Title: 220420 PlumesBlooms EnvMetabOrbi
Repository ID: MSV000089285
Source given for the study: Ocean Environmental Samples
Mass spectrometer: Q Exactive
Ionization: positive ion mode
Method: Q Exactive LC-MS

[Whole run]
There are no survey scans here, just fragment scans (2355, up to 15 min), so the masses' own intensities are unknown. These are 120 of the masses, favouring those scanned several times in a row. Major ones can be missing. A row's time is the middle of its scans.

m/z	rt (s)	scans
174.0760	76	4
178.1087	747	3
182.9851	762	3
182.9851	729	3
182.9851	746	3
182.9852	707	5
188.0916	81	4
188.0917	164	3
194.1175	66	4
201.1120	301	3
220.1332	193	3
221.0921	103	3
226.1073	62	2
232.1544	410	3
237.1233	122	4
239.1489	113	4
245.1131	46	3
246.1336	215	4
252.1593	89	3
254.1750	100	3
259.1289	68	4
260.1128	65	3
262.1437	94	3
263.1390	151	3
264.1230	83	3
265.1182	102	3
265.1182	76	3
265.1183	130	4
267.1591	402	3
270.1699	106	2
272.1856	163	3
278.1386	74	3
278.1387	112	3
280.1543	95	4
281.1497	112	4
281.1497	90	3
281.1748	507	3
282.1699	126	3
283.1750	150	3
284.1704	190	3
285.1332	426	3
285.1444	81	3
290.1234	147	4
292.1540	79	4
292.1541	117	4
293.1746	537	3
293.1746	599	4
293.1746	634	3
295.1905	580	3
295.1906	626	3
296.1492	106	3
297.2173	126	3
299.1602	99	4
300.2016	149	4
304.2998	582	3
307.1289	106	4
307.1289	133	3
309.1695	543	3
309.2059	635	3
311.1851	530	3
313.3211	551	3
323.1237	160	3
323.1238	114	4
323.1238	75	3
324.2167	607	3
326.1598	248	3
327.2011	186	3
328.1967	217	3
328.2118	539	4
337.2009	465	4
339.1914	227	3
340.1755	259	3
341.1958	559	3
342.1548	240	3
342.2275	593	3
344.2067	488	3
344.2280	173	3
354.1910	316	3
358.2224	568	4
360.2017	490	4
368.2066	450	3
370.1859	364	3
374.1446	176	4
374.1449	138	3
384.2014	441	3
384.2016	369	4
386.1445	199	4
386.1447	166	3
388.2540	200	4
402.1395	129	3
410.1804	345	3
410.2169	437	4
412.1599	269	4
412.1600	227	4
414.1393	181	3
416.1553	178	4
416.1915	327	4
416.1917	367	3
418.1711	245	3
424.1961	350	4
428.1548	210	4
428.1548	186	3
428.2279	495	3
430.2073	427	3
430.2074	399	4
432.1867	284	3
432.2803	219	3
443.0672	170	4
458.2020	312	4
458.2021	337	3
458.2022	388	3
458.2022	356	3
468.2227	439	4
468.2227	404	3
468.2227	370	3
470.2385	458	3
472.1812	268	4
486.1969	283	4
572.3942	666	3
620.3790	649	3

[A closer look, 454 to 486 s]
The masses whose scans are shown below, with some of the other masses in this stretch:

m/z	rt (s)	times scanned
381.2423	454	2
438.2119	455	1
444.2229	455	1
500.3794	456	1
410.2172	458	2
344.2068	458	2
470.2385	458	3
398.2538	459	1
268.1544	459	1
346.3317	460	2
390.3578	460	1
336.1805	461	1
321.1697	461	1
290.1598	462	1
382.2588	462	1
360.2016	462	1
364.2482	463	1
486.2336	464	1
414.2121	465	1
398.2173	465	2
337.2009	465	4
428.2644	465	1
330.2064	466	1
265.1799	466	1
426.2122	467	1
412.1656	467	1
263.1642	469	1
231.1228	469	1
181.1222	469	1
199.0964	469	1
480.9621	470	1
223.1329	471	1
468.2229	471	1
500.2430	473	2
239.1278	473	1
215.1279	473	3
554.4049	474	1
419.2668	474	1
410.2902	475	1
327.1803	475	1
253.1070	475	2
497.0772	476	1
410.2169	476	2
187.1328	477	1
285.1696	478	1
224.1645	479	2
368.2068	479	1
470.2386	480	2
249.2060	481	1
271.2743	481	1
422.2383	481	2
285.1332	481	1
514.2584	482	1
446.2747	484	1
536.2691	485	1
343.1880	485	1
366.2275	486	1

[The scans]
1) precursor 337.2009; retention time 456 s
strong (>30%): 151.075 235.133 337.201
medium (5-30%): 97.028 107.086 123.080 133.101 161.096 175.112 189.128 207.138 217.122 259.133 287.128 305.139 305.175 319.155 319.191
Likely formula C19H28O5 ([M+H]+, ion C19H29O5+).
Peak formulas, by exact mass: 337.201: C19H29O5+ (precursor) | 319.191: C19H27O4+ (H2O lost) | 305.175: C18H25O4+ (CH4O lost) | 259.133: C16H19O3+ | 235.133: C14H19O3+ | 217.122: C14H17O2+ | 207.138: C13H19O2+ | 189.128: C13H17O+ | 175.112: C12H15O+ | 161.096: C11H13O+ | 151.075: C9H11O2+ | 133.101: C10H13+ | 123.080: C8H11O+ | 107.086: C8H11+ | 97.028: C5H5O2+

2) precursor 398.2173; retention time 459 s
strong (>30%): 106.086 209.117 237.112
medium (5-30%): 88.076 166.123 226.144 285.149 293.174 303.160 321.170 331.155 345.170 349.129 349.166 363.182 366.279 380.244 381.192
Ion formula C20H32NO7+; adduct and structure open.
Peak formulas, by exact mass: 345.170: C20H25O5+ (2 H2O + NH3 lost) | 331.155: C19H23O5+ | 321.170: C18H25O5+ (C2H7NO2 lost) | 303.160: C18H23O4+ | 293.174: C17H25O4+ | 285.149: C18H21O3+ | 237.112: C13H17O4+ | 226.144: C12H20NO3+ | 209.117: C12H17O3+ | 166.123: C10H16NO+

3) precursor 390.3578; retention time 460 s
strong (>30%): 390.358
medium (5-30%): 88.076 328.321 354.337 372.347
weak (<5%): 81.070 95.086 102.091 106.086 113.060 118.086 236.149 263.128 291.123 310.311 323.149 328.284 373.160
Ion formula probably C22H48NO4+.
Peak formulas, by exact mass: 390.358: C22H48NO4+ (precursor) | 372.347: C22H46NO3+ (H2O lost) | 354.337: C22H44NO2+ (2 H2O lost) | 328.321: C20H42NO2+ (C2H6O2 lost) | 328.284: C19H38NO3+ | 310.311: C20H40NO+ | 118.086: C5H12NO2+ | 113.060: C6H9O2+ | 106.086: C4H12NO2+ | 102.091: C5H12NO+ | 95.086: C7H11+ | 88.076: C4H10NO+ | 81.070: C6H9+

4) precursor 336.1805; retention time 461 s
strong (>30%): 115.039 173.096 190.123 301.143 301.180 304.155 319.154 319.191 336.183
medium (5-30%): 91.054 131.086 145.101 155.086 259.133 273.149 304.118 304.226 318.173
Likely formula C18H25NO5 ([M+H]+, ion C18H26NO5+).
Peak formulas, by exact mass: 336.183: C18H26NO5+ (precursor) | 319.154: C18H23O5+ (NH3 lost) | 301.143: C18H21O4+ (H2O + NH3 lost) | 273.149: C17H21O3+ (CH5NO2 lost) | 259.133: C16H19O3+ (C2H7NO2 lost) | 190.123: C12H16NO+ | 173.096: C12H13O+ | 155.086: C12H11+ | 145.101: C11H13+ | 131.086: C10H11+ | 115.039: C5H7O3+ | 91.054: C7H7+

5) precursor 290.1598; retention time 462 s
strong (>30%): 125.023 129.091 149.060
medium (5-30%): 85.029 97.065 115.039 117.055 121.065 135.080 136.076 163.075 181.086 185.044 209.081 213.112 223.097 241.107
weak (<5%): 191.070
Likely formula C13H20O6 ([M+NH4]+, ion C13H24NO6+).
Peak formulas, by exact mass: 241.107: C12H17O5+ | 223.097: C12H15O4+ | 213.112: C11H17O4+ (C2H7NO2 lost) | 209.081: C11H13O4+ | 191.070: C11H11O3+ | 181.086: C10H13O3+ | 163.075: C10H11O2+ | 149.060: C9H9O2+ | 135.080: C9H11O+ | 129.091: C7H13O2+ | 125.023: C6H5O3+ | 121.065: C8H9O+ | 117.055: C5H9O3+ | 115.039: C5H7O3+ | 97.065: C6H9O+ | 85.029: C4H5O2+

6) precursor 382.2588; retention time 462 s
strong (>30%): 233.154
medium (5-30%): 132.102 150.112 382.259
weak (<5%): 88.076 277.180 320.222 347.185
Likely formula C21H35NO5 ([M+H]+, ion C21H36NO5+). Likely class: Benzene and substituted derivatives.
Peak formulas, by exact mass: 382.259: C21H36NO5+ (precursor) | 277.180: C17H25O3+ | 233.154: C15H21O2+ | 150.112: C6H16NO3+ | 132.102: C6H14NO2+
Ranked candidates for C21H35NO5 [M+H]+: CC(C)(C)c1cc(C(=O)OCCN(CCO)CCO)cc(C(C)(C)C)c1O (in silico): 0.17 | other: 0.83

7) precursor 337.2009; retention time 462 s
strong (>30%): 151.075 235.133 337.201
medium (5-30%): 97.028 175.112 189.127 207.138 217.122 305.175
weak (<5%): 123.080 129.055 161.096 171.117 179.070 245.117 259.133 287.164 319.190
Ion formula C19H29O5+; adduct and structure open.
Peak formulas, by exact mass: 337.201: C19H29O5+ (precursor) | 319.190: C19H27O4+ (H2O lost) | 305.175: C18H25O4+ (CH4O lost) | 287.164: C18H23O3+ | 259.133: C16H19O3+ | 235.133: C14H19O3+ | 217.122: C14H17O2+ | 207.138: C13H19O2+ | 189.127: C13H17O+ | 175.112: C12H15O+ | 171.117: C13H15+ | 161.096: C11H13O+ | 151.075: C9H11O2+ | 129.055: C6H9O3+ | 123.080: C8H11O+ | 97.028: C5H5O2+

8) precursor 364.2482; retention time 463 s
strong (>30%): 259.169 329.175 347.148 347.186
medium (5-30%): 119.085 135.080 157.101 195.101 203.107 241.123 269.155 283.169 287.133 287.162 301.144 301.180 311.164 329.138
Ion formula probably C21H34NO4+.

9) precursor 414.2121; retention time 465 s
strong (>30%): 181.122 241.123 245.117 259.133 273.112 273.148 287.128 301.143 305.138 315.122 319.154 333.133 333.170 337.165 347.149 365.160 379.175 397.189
Likely formula C20H28O8 ([M+NH4]+, ion C20H32NO8+).
Peak formulas, by exact mass: 379.175: C20H27O7+ (H2O + NH3 lost) | 365.160: C19H25O7+ | 347.149: C19H23O6+ | 337.165: C18H25O6+ (C2H7NO2 lost) | 333.170: C19H25O5+ | 333.133: C18H21O6+ | 319.154: C18H23O5+ | 315.122: C18H19O5+ | 305.138: C17H21O5+ | 301.143: C18H21O4+ | 287.128: C17H19O4+ | 273.148: C17H21O3+ | 181.122: C11H17O2+

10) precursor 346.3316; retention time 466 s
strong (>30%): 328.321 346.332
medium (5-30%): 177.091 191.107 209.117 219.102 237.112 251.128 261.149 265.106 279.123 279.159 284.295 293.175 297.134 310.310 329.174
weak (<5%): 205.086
Ion formula probably C20H44NO3+.

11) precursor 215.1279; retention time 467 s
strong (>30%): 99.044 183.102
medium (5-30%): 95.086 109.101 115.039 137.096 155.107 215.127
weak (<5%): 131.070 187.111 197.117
Ion formula C11H19O4+; adduct and structure open.
Peak formulas, by exact mass: 215.127: C11H19O4+ (precursor) | 197.117: C11H17O3+ (H2O lost) | 183.102: C10H15O3+ (CH4O lost) | 155.107: C9H15O2+ (C2H4O2 lost) | 137.096: C9H13O+ (C2H6O3 lost) | 115.039: C5H7O3+ | 109.101: C8H13+ | 99.044: C5H7O2+ | 95.086: C7H11+

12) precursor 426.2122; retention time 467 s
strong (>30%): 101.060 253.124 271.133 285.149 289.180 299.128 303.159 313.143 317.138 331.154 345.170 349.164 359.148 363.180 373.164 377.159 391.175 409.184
Likely formula C21H28O8 ([M+NH4]+, ion C21H32NO8+).
Peak formulas, by exact mass: 391.175: C21H27O7+ (H2O + NH3 lost) | 377.159: C20H25O7+ | 373.164: C21H25O6+ (2 H2O + NH3 lost) | 363.180: C20H27O6+ (CH5NO2 lost) | 359.148: C20H23O6+ | 349.164: C19H25O6+ (C2H7NO2 lost) | 345.170: C20H25O5+ | 331.154: C19H23O5+ | 317.138: C18H21O5+ | 313.143: C19H21O4+ | 303.159: C18H23O4+ | 299.128: C18H19O4+ | 289.180: C18H25O3+ | 285.149: C18H21O3+ | 101.060: C5H9O2+

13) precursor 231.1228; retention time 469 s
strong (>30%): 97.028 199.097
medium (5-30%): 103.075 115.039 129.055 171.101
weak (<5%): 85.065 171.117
Likely formula C11H18O5 ([M+H]+, ion C11H19O5+).
Peak formulas, by exact mass: 199.097: C10H15O4+ (CH4O lost) | 171.101: C9H15O3+ (C2H4O2 lost) | 129.055: C6H9O3+ | 115.039: C5H7O3+ | 103.075: C5H11O2+ | 97.028: C5H5O2+

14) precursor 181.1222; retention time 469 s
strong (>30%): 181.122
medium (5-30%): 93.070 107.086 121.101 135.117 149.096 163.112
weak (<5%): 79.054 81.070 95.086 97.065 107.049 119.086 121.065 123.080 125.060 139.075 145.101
Ion formula C11H17O2+; adduct and structure open. Likely class: Benzofurans.
Peak formulas, by exact mass: 181.122: C11H17O2+ (precursor) | 163.112: C11H15O+ (H2O lost) | 149.096: C10H13O+ (CH4O lost) | 145.101: C11H13+ (2 H2O lost) | 139.075: C8H11O2+ (C3H6 lost) | 135.117: C10H15+ (CH2O2 lost) | 125.060: C7H9O2+ (C4H8 lost) | 123.080: C8H11O+ (C3H6O lost) | 121.101: C9H13+ (C2H4O2 lost) | 121.065: C8H9O+ (C3H8O lost) | 119.086: C9H11+ (C2H6O2 lost) | 107.086: C8H11+ (C3H6O2 lost) | 107.049: C7H7O+ (C4H10O lost) | 97.065: C6H9O+ (C5H8O lost) | 95.086: C7H11+ (C4H6O2 lost) | 93.070: C7H9+ (C4H8O2 lost) | 81.070: C6H9+ | 79.054: C6H7+

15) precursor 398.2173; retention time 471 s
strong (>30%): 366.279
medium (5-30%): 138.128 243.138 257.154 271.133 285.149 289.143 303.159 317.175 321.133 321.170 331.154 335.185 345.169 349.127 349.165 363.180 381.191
Likely formula C20H28O7 ([M+NH4]+, ion C20H32NO7+).
Peak formulas, by exact mass: 381.191: C20H29O7+ (NH3 lost) | 363.180: C20H27O6+ (H2O + NH3 lost) | 349.165: C19H25O6+ | 345.169: C20H25O5+ (2 H2O + NH3 lost) | 335.185: C19H27O5+ (CH5NO2 lost) | 331.154: C19H23O5+ | 321.170: C18H25O5+ (C2H7NO2 lost) | 321.133: C17H21O6+ | 317.175: C19H25O4+ | 303.159: C18H23O4+ | 289.143: C17H21O4+ | 285.149: C18H21O3+ | 271.133: C17H19O3+ | 257.154: C17H21O2+

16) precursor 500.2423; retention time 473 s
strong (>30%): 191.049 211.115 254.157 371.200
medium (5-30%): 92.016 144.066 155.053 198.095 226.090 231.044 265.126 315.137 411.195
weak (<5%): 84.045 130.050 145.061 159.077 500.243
Precursor loses C5H7NO3 to 371.200. Ranked ion formulas (unconfirmed): C23H38N3O7S+ 0.54. If right, neutral C23H37N3O7S, [M+H]+. Assuming C23H38N3O7S+: fragments: 411.195 C20H31N2O5S+, 371.200 C18H31N2O4S+, 315.137 C14H23N2O4S+, 265.126 C15H21O2S+, 254.157 C14H24NOS+, 226.090 C11H16NO2S+, 211.115 C12H19OS+, 198.095 C10H16NOS+, 159.077 C6H11N2O3+, 155.053 C8H11OS+, 145.061 C5H9N2O3+, 144.066 C6H10NO3+, 130.050 C5H8NO3+, 92.016 C2H6NOS+, 84.045 C4H6NO+.

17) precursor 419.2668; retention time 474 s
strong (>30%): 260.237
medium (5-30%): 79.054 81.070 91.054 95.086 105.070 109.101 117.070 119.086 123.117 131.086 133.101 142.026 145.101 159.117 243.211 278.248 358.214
Likely formula C20H39N2O5P ([M+H]+, ion C20H40N2O5P+).
Peak formulas, by exact mass: 358.214: C18H33NO4P+ (C2H7NO lost) | 278.248: C18H32NO+ | 260.237: C18H30N+ | 243.211: C18H27+ | 159.117: C12H15+ | 145.101: C11H13+ | 142.026: C2H9NO4P+ | 133.101: C10H13+ | 131.086: C10H11+ | 123.117: C9H15+ | 119.086: C9H11+ | 117.070: C9H9+ | 109.101: C8H13+ | 105.070: C8H9+ | 95.086: C7H11+ | 91.054: C7H7+ | 81.070: C6H9+ | 79.054: C6H7+
Ranked candidates for C20H39N2O5P [M+H]+: CCCCCCCC=CC=CCCC=CC(O)C(N)COP(=O)(O)OCCN (in silico): 0.18 | other: 0.82

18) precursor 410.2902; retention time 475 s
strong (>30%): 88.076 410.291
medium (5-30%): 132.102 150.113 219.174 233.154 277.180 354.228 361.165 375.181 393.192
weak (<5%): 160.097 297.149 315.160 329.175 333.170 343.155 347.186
Likely formula C23H39NO5 ([M+H]+, ion C23H40NO5+).
Peak formulas, by exact mass: 410.291: C23H40NO5+ (precursor) | 354.228: C19H32NO5+ (C4H8 lost) | 277.180: C17H25O3+ | 233.154: C15H21O2+ | 219.174: C15H23O+ | 160.097: C7H14NO3+ | 150.113: C6H16NO3+ | 132.102: C6H14NO2+ | 88.076: C4H10NO+

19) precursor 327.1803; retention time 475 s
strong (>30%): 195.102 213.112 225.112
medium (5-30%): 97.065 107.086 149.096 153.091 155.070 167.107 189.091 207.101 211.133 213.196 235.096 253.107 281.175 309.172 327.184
Likely formula C17H26O6 ([M+H]+, ion C17H27O6+).
Peak formulas, by exact mass: 327.184: C17H27O6+ (precursor) | 281.175: C16H25O4+ (CH2O2 lost) | 253.107: C13H17O5+ (C4H10O lost) | 225.112: C12H17O4+ | 213.112: C11H17O4+ | 211.133: C12H19O3+ | 207.101: C12H15O3+ | 195.102: C11H15O3+ | 167.107: C10H15O2+ | 155.070: C8H11O3+ | 153.091: C9H13O2+ | 149.096: C10H13O+ | 107.086: C8H11+ | 97.065: C6H9O+

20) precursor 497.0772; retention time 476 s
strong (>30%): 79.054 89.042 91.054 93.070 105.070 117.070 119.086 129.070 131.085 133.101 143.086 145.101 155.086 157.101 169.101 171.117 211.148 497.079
Small ions: 171.117 C13H15+, 169.101 C13H13+, 157.101 C12H13+, 155.086 C12H11+, 145.101 C11H13+, 143.086 C11H11+, 133.101 C10H13+, 131.085 C10H11+, 129.070 C10H9+, 119.086 C9H11+, 117.070 C9H9+, 105.070 C8H9+, 93.070 C7H9+, 91.054 C7H7+, 79.054 C6H7+. Often a marker: 91.054 (benzyl or tropylium); isomers are possible.

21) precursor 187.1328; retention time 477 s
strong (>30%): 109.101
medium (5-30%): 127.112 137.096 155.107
Ion formula C10H19O3+; adduct and structure open.
Peak formulas, by exact mass: 155.107: C9H15O2+ (CH4O lost) | 137.096: C9H13O+ | 127.112: C8H15O+ (C2H4O2 lost) | 109.101: C8H13+ (C2H6O3 lost)

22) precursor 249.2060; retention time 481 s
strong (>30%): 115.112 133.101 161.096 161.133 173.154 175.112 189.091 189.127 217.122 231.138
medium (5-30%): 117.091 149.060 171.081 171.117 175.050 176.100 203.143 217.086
Ion formula C13H29O4+; adduct and structure open. A better scan would help confirm this. Some main peaks are unassigned, so the spectrum may be mixed.

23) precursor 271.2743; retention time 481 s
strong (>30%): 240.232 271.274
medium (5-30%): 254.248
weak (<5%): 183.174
Tentatively N-[3-(methylamino)propyl]dodecanamide, CCCCCCCCCCCC(=O)NCCCNC or a related isomer (C16H34N2O, [M+H]+).
Peak formulas, by exact mass: 271.274: C16H35N2O+ (precursor) | 254.248: C16H32NO+ (NH3 lost) | 240.232: C15H30NO+ (CH5N lost)

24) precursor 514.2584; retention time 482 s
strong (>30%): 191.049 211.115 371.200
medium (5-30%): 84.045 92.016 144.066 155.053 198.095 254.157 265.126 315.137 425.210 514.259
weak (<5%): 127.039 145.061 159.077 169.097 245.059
Ranked ion formulas (unconfirmed): C24H40N3O7S+ 0.53. If right, neutral C24H39N3O7S, [M+H]+. Assuming C24H40N3O7S+: fragment formulas: 425.210 C21H33N2O5S+, 371.200 C18H31N2O4S+, 315.137 C14H23N2O4S+, 265.126 C15H21O2S+, 254.157 C14H24NOS+, 211.115 C12H19OS+, 198.095 C10H16NOS+, 169.097 C8H13N2O2+, 155.053 C8H11OS+, 145.061 C5H9N2O3+, 144.066 C6H10NO3+, 92.016 C2H6NOS+, 84.045 C4H6NO+.

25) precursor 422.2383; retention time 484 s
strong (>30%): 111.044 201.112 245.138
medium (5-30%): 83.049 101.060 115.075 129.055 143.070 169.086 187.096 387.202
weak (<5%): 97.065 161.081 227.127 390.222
Likely formula C19H32O9 ([M+NH4]+, ion C19H36NO9+).
Peak formulas, by exact mass: 387.202: C19H31O8+ (H2O + NH3 lost) | 245.138: C12H21O5+ | 201.112: C10H17O4+ | 187.096: C9H15O4+ | 169.086: C9H13O3+ | 161.081: C7H13O4+ | 143.070: C7H11O3+ | 129.055: C6H9O3+ | 115.075: C6H11O2+ | 111.044: C6H7O2+ | 101.060: C5H9O2+ | 83.049: C5H7O+

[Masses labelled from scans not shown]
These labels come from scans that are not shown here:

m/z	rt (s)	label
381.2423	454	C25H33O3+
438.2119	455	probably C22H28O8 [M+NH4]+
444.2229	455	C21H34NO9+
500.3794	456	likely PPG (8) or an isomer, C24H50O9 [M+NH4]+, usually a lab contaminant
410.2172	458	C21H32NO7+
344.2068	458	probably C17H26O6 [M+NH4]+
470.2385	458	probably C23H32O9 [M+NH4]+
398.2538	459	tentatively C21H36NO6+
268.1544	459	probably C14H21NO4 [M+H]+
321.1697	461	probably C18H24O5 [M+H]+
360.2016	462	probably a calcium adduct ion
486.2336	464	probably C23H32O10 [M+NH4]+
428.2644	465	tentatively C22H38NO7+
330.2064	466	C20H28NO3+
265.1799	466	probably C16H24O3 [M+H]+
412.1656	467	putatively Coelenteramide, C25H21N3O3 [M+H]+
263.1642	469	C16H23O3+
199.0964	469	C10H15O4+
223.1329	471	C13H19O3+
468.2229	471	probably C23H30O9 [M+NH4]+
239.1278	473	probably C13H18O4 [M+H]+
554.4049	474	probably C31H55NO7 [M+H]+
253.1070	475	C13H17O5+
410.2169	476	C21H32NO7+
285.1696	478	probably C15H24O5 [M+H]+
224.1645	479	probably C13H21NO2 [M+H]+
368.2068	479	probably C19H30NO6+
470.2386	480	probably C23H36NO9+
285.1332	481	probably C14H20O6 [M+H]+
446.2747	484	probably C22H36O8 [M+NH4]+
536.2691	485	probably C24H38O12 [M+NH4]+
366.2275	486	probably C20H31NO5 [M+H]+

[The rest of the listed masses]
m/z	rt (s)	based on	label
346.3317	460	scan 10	tentatively C20H44NO3+
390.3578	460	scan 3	tentatively C22H48NO4+
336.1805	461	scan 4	probably C18H25NO5 [M+H]+
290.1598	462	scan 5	probably C13H20O6 [M+NH4]+
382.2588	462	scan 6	probably C21H35NO5 [M+H]+
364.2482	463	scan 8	tentatively C21H34NO4+
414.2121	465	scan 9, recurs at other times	probably C20H28O8 [M+NH4]+ (perhaps background, or a peak's tail)
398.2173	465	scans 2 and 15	probably C20H28O7 [M+NH4]+
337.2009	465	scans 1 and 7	probably C19H28O5 [M+H]+
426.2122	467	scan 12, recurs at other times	probably C21H28O8 [M+NH4]+ (perhaps background, or a peak's tail)
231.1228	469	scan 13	probably C11H18O5 [M+H]+
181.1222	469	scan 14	C11H17O2+
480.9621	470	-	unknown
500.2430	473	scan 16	unknown
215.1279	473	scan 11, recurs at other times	C11H19O4+ (perhaps background, or a peak's tail)
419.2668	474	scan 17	probably C20H39N2O5P [M+H]+
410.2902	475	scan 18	probably C23H39NO5 [M+H]+
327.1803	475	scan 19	probably C17H26O6 [M+H]+
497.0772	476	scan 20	unknown
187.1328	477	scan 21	C10H19O3+
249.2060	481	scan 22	probably C13H29O4+ (the spectrum may be mixed)
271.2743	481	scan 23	tentatively N-[3-(methylamino)propyl]dodecanamide or an isomer, C16H34N2O [M+H]+, usually a lab contaminant
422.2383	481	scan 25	probably C19H32O9 [M+NH4]+
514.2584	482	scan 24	unknown
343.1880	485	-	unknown